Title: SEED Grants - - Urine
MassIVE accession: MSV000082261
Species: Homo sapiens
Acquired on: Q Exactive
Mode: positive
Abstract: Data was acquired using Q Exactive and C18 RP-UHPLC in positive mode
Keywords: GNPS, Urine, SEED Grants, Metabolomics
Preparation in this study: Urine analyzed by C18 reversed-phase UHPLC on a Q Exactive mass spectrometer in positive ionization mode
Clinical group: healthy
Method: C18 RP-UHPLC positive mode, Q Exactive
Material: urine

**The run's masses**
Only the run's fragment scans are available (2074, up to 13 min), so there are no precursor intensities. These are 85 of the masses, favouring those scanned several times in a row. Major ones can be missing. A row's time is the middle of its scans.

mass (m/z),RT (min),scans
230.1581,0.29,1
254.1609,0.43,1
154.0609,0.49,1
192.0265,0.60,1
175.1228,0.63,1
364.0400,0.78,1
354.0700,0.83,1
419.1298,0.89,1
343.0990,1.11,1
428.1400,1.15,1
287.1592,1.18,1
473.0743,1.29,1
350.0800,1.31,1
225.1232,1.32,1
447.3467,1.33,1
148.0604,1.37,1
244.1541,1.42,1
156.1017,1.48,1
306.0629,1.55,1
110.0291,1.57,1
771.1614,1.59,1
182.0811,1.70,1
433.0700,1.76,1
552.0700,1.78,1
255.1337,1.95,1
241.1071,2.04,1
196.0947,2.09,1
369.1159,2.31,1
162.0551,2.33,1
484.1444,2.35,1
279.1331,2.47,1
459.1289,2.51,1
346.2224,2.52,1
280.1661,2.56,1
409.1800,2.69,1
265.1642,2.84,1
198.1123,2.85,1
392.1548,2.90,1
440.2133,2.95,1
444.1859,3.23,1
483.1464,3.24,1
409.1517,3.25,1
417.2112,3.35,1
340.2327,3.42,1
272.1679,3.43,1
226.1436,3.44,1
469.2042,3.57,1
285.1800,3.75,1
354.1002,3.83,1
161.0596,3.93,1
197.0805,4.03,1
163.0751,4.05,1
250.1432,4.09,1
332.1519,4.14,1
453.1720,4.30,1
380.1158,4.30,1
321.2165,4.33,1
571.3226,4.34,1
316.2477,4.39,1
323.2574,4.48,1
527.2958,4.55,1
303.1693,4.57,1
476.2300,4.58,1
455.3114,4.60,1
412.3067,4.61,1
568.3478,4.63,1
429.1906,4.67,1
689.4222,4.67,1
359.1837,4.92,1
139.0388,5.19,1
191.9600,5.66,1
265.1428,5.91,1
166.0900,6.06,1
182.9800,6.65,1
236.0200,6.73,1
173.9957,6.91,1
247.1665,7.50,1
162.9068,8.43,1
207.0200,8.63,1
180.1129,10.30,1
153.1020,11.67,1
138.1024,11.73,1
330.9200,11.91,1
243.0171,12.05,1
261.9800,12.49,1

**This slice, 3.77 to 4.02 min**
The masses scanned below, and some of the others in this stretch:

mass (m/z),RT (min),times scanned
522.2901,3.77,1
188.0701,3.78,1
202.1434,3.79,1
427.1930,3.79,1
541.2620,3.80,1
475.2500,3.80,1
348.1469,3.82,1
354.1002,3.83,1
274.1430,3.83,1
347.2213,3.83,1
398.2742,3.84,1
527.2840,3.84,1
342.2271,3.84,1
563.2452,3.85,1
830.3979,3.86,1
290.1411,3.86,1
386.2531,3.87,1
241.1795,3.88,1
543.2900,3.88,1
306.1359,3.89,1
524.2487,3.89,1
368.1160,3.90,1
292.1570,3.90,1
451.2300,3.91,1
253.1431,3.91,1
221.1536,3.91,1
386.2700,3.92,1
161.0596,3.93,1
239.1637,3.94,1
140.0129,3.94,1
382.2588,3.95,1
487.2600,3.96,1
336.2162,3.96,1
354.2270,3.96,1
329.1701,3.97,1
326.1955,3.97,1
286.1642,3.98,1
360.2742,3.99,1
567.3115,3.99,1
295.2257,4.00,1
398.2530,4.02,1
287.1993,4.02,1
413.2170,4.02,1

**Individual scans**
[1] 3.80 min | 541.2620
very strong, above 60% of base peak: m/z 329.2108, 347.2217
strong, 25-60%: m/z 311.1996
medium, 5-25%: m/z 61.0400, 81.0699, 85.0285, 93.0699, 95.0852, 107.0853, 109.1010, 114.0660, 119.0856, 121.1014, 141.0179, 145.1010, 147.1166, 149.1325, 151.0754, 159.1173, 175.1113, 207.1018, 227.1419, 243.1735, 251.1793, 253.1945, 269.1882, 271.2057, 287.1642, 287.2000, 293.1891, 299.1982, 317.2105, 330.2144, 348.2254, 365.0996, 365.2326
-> [M+H]+ of C27H40O11; a weak lead is CC12CCC(OC3OC(C(=O)O)C(O)C(O)C3O)CC1CCC1C2C(=O)CC2(C)C1CCC2(O)C(=O)CO or something close to it. Likely class: Steroids and steroid derivatives.
Ranked candidates for C27H40O11 [M+H]+: CC12CCC(OC3OC(C(=O)O)C(O)C(O)C3O)CC1CCC1C2C(=O)CC2(C)C1CCC2(O)C(=O)CO: 33%; CC12CCC(O)CC1CCC1C2C(=O)CC2(C)C1CCC2(O)C(=O)COC1OC(C(=O)O)C(O)C(O)C1O: 23%; something else: 44%
Peak formulas, by exact mass: m/z 81.0699 C6H9+; m/z 85.0285 C4H5O2+; m/z 93.0699 C7H9+; m/z 95.0852 C7H11+; m/z 107.0853 C8H11+; m/z 109.1010 C8H13+; m/z 119.0856 C9H11+; m/z 121.1014 C9H13+; m/z 141.0179 C6H5O4+; m/z 145.1010 C11H13+; m/z 147.1166 C11H15+; m/z 149.1325 C11H17+; m/z 151.0754 C9H11O2+; m/z 159.1173 C12H15+; m/z 175.1113 C12H15O+; m/z 207.1018 C12H15O3+; m/z 227.1419 C16H19O+; m/z 243.1735 C17H23O+; m/z 251.1793 C19H23+; m/z 253.1945 C19H25+; m/z 271.2057 C19H27O+; m/z 287.1642 C18H23O3+; m/z 287.2000 C19H27O2+; m/z 293.1891 C21H25O+; m/z 311.1996 C21H27O2+; m/z 317.2105 C20H29O3+; m/z 329.2108 C21H29O3+; m/z 347.2217 C21H31O4+; m/z 365.2326 C21H33O5+

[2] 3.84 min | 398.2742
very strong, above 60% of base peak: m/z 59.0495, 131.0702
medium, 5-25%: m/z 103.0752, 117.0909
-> Ion C18H40NO8+, likely [M+NH4]+ of C18H36O8; structure open. Likely class: Organooxygen compounds.
Ranked candidates for C18H36O8 [M+NH4]+: CC(O)COC(C)COC(C)COC(C)COC(C)COC(C)C(=O)O (in silico): 20%; CC(O)COC(C)COC(C)COC(C)C(=O)OC(C)COC(C)CO: 3%; something else: 77%
Peak formulas, by exact mass: m/z 59.0495 C3H7O+; m/z 103.0752 C5H11O2+; m/z 117.0909 C6H13O2+; m/z 131.0702 C6H11O3+

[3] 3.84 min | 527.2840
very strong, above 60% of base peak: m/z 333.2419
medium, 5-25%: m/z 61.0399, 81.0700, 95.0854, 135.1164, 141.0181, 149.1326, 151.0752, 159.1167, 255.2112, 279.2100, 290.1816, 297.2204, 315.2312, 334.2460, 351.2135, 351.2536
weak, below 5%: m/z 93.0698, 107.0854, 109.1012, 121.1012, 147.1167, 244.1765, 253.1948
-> Ion C27H43O10+, likely [M+H]+ of C27H42O10; structure open. Likely class: Steroids and steroid derivatives.
Ranked candidates for C27H42O10 [M+H]+: CC12CC(=O)C3C(CCC4CC(OC5OC(C(=O)O)C(O)C(O)C5O)CCC43C)C1CCC2C(O)CO: 8%; CC12CCC(O)CC1CCC1C2CCC2(C)C1CCC2(O)C(=O)COC1OC(C(=O)O)C(O)C(O)C1O: 4%; something else: 88%
Peak formulas, by exact mass: m/z 81.0700 C6H9+; m/z 93.0698 C7H9+; m/z 95.0854 C7H11+; m/z 107.0854 C8H11+; m/z 109.1012 C8H13+; m/z 121.1012 C9H13+; m/z 135.1164 C10H15+; m/z 141.0181 C6H5O4+; m/z 147.1167 C11H15+; m/z 149.1326 C11H17+; m/z 151.0752 C9H11O2+; m/z 159.1167 C12H15+; m/z 253.1948 C19H25+; m/z 255.2112 C19H27+; m/z 279.2100 C21H27+; m/z 297.2204 C21H29O+; m/z 315.2312 C21H31O2+; m/z 333.2419 C21H33O3+; m/z 351.2536 C21H35O4+

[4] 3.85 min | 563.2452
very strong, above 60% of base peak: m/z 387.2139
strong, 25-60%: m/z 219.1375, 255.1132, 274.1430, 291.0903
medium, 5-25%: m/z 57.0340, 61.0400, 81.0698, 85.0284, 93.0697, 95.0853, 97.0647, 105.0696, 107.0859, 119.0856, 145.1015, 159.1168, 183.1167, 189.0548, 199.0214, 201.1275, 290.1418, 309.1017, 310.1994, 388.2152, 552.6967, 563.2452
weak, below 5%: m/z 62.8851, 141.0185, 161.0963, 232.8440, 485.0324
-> Appears at about the same time as scan 1, and together they fit one molecule, C27H40O11, as [M+H]+ there and [M+Na]+ here. The ion is then C27H40NaO11+.
Peak formulas, by exact mass: m/z 57.0340 C3H5O+; m/z 81.0698 C6H9+; m/z 85.0284 C4H5O2+; m/z 93.0697 C7H9+; m/z 95.0853 C7H11+; m/z 97.0647 C6H9O+; m/z 105.0696 C8H9+; m/z 107.0859 C8H11+; m/z 119.0856 C9H11+; m/z 141.0185 C6H5O4+; m/z 145.1015 C11H13+; m/z 159.1168 C12H15+; m/z 161.0963 C11H13O+; m/z 183.1167 C14H15+; m/z 189.0548 C11H9O3+; m/z 199.0214 C6H8NaO6+; m/z 201.1275 C14H17O+; m/z 219.1375 C14H19O2+; m/z 387.2139 C21H32NaO5+; m/z 563.2452 C27H40NaO11+ precursor

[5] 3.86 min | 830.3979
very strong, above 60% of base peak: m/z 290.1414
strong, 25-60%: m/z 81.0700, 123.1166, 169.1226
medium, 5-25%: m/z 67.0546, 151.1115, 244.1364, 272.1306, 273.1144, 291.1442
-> Small ions: 169.1226 C10H17O2+, 123.1166 C9H15+, 81.0700 C6H9+, 67.0546 C5H7+.

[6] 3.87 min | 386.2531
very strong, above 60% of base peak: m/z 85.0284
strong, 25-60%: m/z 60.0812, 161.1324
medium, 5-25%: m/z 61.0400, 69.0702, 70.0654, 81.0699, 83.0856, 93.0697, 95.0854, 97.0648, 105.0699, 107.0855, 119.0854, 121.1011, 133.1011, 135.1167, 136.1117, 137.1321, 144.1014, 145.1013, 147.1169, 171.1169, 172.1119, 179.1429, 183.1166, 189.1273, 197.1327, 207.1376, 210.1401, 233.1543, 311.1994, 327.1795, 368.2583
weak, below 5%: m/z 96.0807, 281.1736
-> Level 3: CAR 13:2;O2 | C20H35NO6 | [M+H]+.
Peak formulas, by exact mass: m/z 60.0812 C3H10N+; m/z 69.0702 C5H9+; m/z 70.0654 C4H8N+; m/z 81.0699 C6H9+; m/z 83.0856 C6H11+; m/z 85.0284 C4H5O2+; m/z 93.0697 C7H9+; m/z 95.0854 C7H11+; m/z 96.0807 C6H10N+; m/z 97.0648 C6H9O+; m/z 105.0699 C8H9+; m/z 107.0855 C8H11+; m/z 119.0854 C9H11+; m/z 121.1011 C9H13+; m/z 133.1011 C10H13+; m/z 135.1167 C10H15+; m/z 136.1117 C9H14N+; m/z 137.1321 C10H17+; m/z 144.1014 C7H14NO2+; m/z 145.1013 C11H13+; m/z 147.1169 C11H15+; m/z 161.1324 C12H17+; m/z 171.1169 C13H15+; m/z 172.1119 C12H14N+; m/z 179.1429 C12H19O+; m/z 183.1166 C14H15+; m/z 189.1273 C13H17O+; m/z 197.1327 C15H17+; m/z 207.1376 C13H19O2+; m/z 281.1736 C16H25O4+; m/z 327.1795 C17H27O6+ (loss of C3H9N)

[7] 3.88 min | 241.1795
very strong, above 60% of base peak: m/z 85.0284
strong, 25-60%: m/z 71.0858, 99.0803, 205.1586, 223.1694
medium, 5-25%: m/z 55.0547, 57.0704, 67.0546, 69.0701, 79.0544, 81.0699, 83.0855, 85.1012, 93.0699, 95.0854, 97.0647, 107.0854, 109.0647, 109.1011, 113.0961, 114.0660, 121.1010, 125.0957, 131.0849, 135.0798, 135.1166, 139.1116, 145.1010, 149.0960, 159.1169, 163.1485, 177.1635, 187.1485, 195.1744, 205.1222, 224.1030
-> Ion formula C14H25O3+; adduct and structure open.
Peak formulas, by exact mass: m/z 55.0547 C4H7+; m/z 57.0704 C4H9+; m/z 67.0546 C5H7+; m/z 69.0701 C5H9+; m/z 71.0858 C5H11+; m/z 79.0544 C6H7+; m/z 81.0699 C6H9+; m/z 83.0855 C6H11+; m/z 85.0284 C4H5O2+; m/z 85.1012 C6H13+; m/z 93.0699 C7H9+; m/z 95.0854 C7H11+; m/z 97.0647 C6H9O+; m/z 99.0803 C6H11O+; m/z 107.0854 C8H11+; m/z 109.0647 C7H9O+; m/z 109.1011 C8H13+; m/z 113.0961 C7H13O+; m/z 121.1010 C9H13+; m/z 125.0957 C8H13O+; m/z 131.0849 C10H11+; m/z 135.1166 C10H15+; m/z 139.1116 C9H15O+; m/z 145.1010 C11H13+; m/z 159.1169 C12H15+; m/z 163.1485 C12H19+ (loss of C2H6O3); m/z 177.1635 C13H21+ (loss of CH2O2 + H2O); m/z 187.1485 C14H19+ (loss of 3 H2O); m/z 195.1744 C13H23O+ (loss of CH2O2); m/z 205.1586 C14H21O+ (loss of 2 H2O); m/z 223.1694 C14H23O2+ (loss of H2O)

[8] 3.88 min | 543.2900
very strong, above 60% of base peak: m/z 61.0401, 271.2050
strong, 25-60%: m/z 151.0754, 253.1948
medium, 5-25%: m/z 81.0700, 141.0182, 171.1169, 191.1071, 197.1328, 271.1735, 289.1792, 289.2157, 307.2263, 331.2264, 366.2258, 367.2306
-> Ranked ion formulas (unconfirmed): C26H43N2O10+ 0.52. Under C26H43N2O10+: assigned ions: 366.2258 C20H32NO5+, 331.2264 C21H31O3+, 307.2263 C19H31O3+, 289.2157 C19H29O2+, 289.1792 C18H25O3+, 271.2050 C19H27O+, 253.1948 C19H25+, 197.1328 C15H17+, 191.1071 C12H15O2+, 171.1169 C13H15+, 151.0754 C9H11O2+, 141.0182 C6H5O4+, 81.0700 C6H9+.

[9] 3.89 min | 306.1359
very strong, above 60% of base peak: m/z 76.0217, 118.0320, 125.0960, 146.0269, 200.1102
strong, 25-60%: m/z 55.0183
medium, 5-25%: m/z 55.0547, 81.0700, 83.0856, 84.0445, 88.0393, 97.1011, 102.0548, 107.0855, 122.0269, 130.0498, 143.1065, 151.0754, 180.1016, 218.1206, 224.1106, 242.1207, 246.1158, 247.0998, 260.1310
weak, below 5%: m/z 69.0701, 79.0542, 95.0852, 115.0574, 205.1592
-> Ion C13H24NO5S+, likely [M+H]+ of C13H23NO5S; structure open. Likely class: Carboxylic acids and derivatives.
Peak formulas, by exact mass: m/z 55.0183 C3H3O+; m/z 55.0547 C4H7+; m/z 69.0701 C5H9+; m/z 76.0217 C2H6NS+; m/z 79.0542 C6H7+; m/z 81.0700 C6H9+; m/z 83.0856 C6H11+; m/z 84.0445 C4H6NO+; m/z 88.0393 C3H6NO2+; m/z 95.0852 C7H11+; m/z 97.1011 C7H13+; m/z 102.0548 C4H8NO2+; m/z 107.0855 C8H11+; m/z 115.0574 C6H11S+; m/z 118.0320 C4H8NOS+; m/z 122.0269 C3H8NO2S+; m/z 125.0960 C8H13O+; m/z 130.0498 C5H8NO3+; m/z 143.1065 C8H15O2+; m/z 146.0269 C5H8NO2S+; m/z 151.0754 C9H11O2+; m/z 180.1016 C10H14NO2+; m/z 200.1102 C10H18NOS+; m/z 218.1206 C10H20NO2S+ (loss of C3H4O3); m/z 224.1106 C12H18NOS+; m/z 242.1207 C12H20NO2S+ (loss of CH2O2 + H2O); m/z 246.1158 C11H20NO3S+ (loss of C2H4O2); m/z 247.0998 C11H19O4S+ (loss of C2H5NO); m/z 260.1310 C12H22NO3S+ (loss of CH2O2)

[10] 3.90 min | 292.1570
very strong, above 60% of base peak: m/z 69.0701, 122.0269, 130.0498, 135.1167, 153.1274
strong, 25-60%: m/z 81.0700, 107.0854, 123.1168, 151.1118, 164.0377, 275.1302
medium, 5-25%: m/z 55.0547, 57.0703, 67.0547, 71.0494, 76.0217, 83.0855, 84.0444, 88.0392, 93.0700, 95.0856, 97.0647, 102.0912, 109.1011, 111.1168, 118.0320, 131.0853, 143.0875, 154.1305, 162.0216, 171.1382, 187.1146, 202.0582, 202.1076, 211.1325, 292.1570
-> Ion formula C13H26NO4S+; adduct and structure open. Likely class: Carboxylic acids and derivatives.
Peak formulas, by exact mass: m/z 55.0547 C4H7+; m/z 57.0703 C4H9+; m/z 67.0547 C5H7+; m/z 69.0701 C5H9+; m/z 71.0494 C4H7O+; m/z 76.0217 C2H6NS+; m/z 81.0700 C6H9+; m/z 83.0855 C6H11+; m/z 84.0444 C4H6NO+; m/z 88.0392 C3H6NO2+; m/z 93.0700 C7H9+; m/z 95.0856 C7H11+; m/z 97.0647 C6H9O+; m/z 102.0912 C5H12NO+; m/z 107.0854 C8H11+; m/z 109.1011 C8H13+; m/z 111.1168 C8H15+; m/z 118.0320 C4H8NOS+; m/z 122.0269 C3H8NO2S+; m/z 123.1168 C9H15+; m/z 130.0498 C5H8NO3+; m/z 131.0853 C10H11+; m/z 135.1167 C10H15+; m/z 151.1118 C10H15O+; m/z 153.1274 C10H17O+; m/z 162.0216 C5H8NO3S+; m/z 164.0377 C5H10NO3S+; m/z 171.1382 C10H19O2+; m/z 187.1146 C10H19OS+; m/z 202.1076 C9H16NO4+ (loss of C4H10S); m/z 211.1325 C12H19O3+; m/z 275.1302 C13H23O4S+ (loss of NH3); m/z 292.1570 C13H26NO4S+ precursor

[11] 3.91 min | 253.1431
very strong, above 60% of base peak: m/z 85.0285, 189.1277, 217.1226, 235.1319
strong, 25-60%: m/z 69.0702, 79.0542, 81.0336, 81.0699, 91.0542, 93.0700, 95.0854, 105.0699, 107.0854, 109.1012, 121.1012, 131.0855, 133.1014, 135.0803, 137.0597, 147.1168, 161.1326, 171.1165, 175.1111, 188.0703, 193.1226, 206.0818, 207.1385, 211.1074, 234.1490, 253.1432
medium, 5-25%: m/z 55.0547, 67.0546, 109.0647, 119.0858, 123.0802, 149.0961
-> Ion formula C14H21O4+; adduct and structure open.
Peak formulas, by exact mass: m/z 55.0547 C4H7+; m/z 67.0546 C5H7+; m/z 69.0702 C5H9+; m/z 79.0542 C6H7+; m/z 81.0336 C5H5O+; m/z 81.0699 C6H9+; m/z 85.0285 C4H5O2+; m/z 91.0542 C7H7+; m/z 93.0700 C7H9+; m/z 95.0854 C7H11+; m/z 105.0699 C8H9+; m/z 107.0854 C8H11+; m/z 109.0647 C7H9O+; m/z 109.1012 C8H13+; m/z 119.0858 C9H11+; m/z 121.1012 C9H13+; m/z 123.0802 C8H11O+; m/z 131.0855 C10H11+; m/z 133.1014 C10H13+; m/z 135.0803 C9H11O+; m/z 137.0597 C8H9O2+; m/z 147.1168 C11H15+; m/z 149.0961 C10H13O+; m/z 161.1326 C12H17+ (loss of C2H4O4); m/z 171.1165 C13H15+; m/z 175.1111 C12H15O+ (loss of C2H6O3); m/z 189.1277 C13H17O+ (loss of CH2O2 + H2O); m/z 193.1226 C12H17O2+ (loss of C2H4O2); m/z 207.1385 C13H19O2+ (loss of CH2O2); m/z 217.1226 C14H17O2+ (loss of 2 H2O); m/z 235.1319 C14H19O3+ (loss of H2O); m/z 253.1432 C14H21O4+ precursor

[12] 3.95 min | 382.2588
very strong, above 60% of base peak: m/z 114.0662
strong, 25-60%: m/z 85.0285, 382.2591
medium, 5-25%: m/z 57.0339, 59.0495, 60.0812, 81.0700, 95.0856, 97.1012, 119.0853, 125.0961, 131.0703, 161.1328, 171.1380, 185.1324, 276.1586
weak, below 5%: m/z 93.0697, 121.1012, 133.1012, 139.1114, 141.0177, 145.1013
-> Ion formula C21H36NO5+; adduct and structure open. This scan alone may not settle the call.

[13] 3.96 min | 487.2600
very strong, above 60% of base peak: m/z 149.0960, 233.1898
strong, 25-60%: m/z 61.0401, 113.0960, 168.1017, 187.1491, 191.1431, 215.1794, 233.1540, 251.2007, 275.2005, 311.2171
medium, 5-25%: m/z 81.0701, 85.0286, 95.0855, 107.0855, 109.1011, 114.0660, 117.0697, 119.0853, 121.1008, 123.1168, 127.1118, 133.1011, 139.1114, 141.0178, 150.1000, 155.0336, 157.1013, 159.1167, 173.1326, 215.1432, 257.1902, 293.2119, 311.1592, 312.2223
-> Small ions: 173.1326 C13H17+, 159.1167 C12H15+, 157.1013 C12H13+, 149.0960 C10H13O+, 133.1011 C10H13+, 127.1118 C8H15O+, 123.1168 C9H15+, 121.1008 C9H13+, 119.0853 C9H11+, 117.0697 C9H9+, 114.0660 C4H8N3O+, 113.0960 C7H13O+, 109.1011 C8H13+, 107.0855 C8H11+, 95.0855 C7H11+, 85.0286 C4H5O2+, 81.0701 C6H9+.

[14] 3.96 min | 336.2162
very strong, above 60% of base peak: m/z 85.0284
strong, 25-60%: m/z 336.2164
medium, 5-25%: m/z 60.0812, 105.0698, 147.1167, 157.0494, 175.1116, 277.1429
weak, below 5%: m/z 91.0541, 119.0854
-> Ion formula C19H30NO4+; adduct and structure open. Likely class: Fatty Acyls.
Peak formulas, by exact mass: m/z 60.0812 C3H10N+; m/z 85.0284 C4H5O2+; m/z 91.0541 C7H7+; m/z 105.0698 C8H9+; m/z 119.0854 C9H11+; m/z 147.1167 C11H15+; m/z 157.0494 C7H9O4+; m/z 175.1116 C12H15O+; m/z 277.1429 C16H21O4+ (loss of C3H9N); m/z 336.2164 C19H30NO4+ precursor

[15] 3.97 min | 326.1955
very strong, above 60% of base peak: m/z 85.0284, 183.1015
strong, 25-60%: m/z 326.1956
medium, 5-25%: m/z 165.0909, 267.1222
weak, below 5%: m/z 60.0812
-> acylcarnitine; CAR 10:3;O; C17H27NO5; [M+H]+.
Peak formulas, by exact mass: m/z 60.0812 C3H10N+; m/z 85.0284 C4H5O2+; m/z 165.0909 C10H13O2+; m/z 183.1015 C10H15O3+; m/z 267.1222 C14H19O5+ (loss of C3H9N); m/z 326.1956 C17H28NO5+ precursor

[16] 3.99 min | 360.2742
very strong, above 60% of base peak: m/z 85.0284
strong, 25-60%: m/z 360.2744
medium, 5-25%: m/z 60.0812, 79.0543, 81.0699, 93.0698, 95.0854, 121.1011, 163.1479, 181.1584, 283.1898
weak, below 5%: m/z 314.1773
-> acylcarnitine; CAR 12:0;O; C19H37NO5; [M+H]+. The places of the oxygens and of any double bond are not determined.
Peak formulas, by exact mass: m/z 60.0812 C3H10N+; m/z 79.0543 C6H7+; m/z 81.0699 C6H9+; m/z 85.0284 C4H5O2+; m/z 93.0698 C7H9+; m/z 95.0854 C7H11+; m/z 121.1011 C9H13+; m/z 163.1479 C12H19+; m/z 181.1584 C12H21O+; m/z 283.1898 C16H27O4+; m/z 360.2744 C19H38NO5+ precursor

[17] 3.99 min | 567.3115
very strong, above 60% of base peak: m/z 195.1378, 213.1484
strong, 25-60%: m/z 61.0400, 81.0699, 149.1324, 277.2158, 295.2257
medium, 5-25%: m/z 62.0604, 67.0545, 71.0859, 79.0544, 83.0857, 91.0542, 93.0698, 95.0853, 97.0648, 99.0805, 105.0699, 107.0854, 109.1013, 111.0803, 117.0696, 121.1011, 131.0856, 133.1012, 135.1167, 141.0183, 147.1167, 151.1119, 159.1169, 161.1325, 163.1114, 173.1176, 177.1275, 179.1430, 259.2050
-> Ranked ion formulas (unconfirmed): C25H47N2O12+ 0.61. Under C25H47N2O12+: fragments: 295.2257 C18H31O3+, 277.2158 C18H29O2+, 259.2050 C18H27O+, 213.1484 C12H21O3+, 195.1378 C12H19O2+, 179.1430 C12H19O+, 177.1275 C12H17O+, 173.1176 C9H17O3+, 163.1114 C11H15O+, 161.1325 C12H17+, 159.1169 C12H15+, 151.1119 C10H15O+, 149.1324 C11H17+, 147.1167 C11H15+, 141.0183 C6H5O4+, 135.1167 C10H15+, 133.1012 C10H13+, 131.0856 C10H11+, 121.1011 C9H13+, 117.0696 C9H9+, 111.0803 C7H11O+, 109.1013 C8H13+, 107.0854 C8H11+, 105.0699 C8H9+, 99.0805 C6H11O+, 97.0648 C6H9O+, 95.0853 C7H11+, 93.0698 C7H9+, 91.0542 C7H7+, 83.0857 C6H11+, 81.0699 C6H9+, 79.0544 C6H7+, 71.0859 C5H11+, 67.0545 C5H7+, 62.0604 C2H8NO+.

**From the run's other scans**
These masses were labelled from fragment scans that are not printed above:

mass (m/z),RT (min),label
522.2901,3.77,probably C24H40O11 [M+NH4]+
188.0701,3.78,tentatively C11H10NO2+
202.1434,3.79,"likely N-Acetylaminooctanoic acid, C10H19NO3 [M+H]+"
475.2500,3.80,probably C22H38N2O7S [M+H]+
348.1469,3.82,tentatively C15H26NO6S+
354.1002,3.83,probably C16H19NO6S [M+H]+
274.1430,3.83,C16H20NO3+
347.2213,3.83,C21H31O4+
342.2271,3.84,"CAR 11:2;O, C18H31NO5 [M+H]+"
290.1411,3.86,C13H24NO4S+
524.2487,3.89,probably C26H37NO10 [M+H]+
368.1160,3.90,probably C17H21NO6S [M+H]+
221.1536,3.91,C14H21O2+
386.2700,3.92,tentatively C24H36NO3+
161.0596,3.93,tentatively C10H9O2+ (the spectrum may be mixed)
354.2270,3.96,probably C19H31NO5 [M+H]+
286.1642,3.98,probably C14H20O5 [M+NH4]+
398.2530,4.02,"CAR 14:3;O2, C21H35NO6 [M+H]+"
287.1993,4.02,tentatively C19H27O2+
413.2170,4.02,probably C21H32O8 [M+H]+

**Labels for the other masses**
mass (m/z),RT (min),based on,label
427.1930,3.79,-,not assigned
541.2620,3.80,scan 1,"tentatively CC12CCC(OC3OC(C(=O)O)C(O)C(O)C3O)CC1CCC1C2C(=O)CC2(C)C1CCC2(O)C(=O)CO or an isomer, C27H40O11 [M+H]+"
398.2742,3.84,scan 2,probably C18H36O8 [M+NH4]+
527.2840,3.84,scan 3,probably C27H42O10 [M+H]+
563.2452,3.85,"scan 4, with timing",probably [M+Na]+ of the molecule that gives 541.2620 (C27H40O11)
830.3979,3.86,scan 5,not assigned
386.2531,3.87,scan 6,"CAR 13:2;O2, C20H35NO6 [M+H]+"
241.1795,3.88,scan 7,C14H25O3+
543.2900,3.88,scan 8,not assigned
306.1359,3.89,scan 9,probably C13H23NO5S [M+H]+
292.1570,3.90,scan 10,C13H26NO4S+
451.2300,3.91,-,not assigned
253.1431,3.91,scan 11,C14H21O4+
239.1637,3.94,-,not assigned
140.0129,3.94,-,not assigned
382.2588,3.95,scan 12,probably C21H36NO5+
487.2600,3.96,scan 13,not assigned
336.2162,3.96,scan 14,C19H30NO4+
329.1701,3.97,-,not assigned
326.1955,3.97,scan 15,"CAR 10:3;O, C17H27NO5 [M+H]+"
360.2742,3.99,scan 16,"CAR 12:0;O, C19H37NO5 [M+H]+"
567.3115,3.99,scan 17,not assigned
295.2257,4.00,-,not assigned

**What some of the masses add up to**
- At 3.80 min, 2 masses probably come from one molecule, tentatively CC12CCC(OC3OC(C(=O)O)C(O)C(O)C3O)CC1CCC1C2C(=O)CC2(C)C1CCC2(O)C(=O)CO or an isomer (C27H40O11): 541.2620 [M+H]+ and 563.2452 [M+Na]+.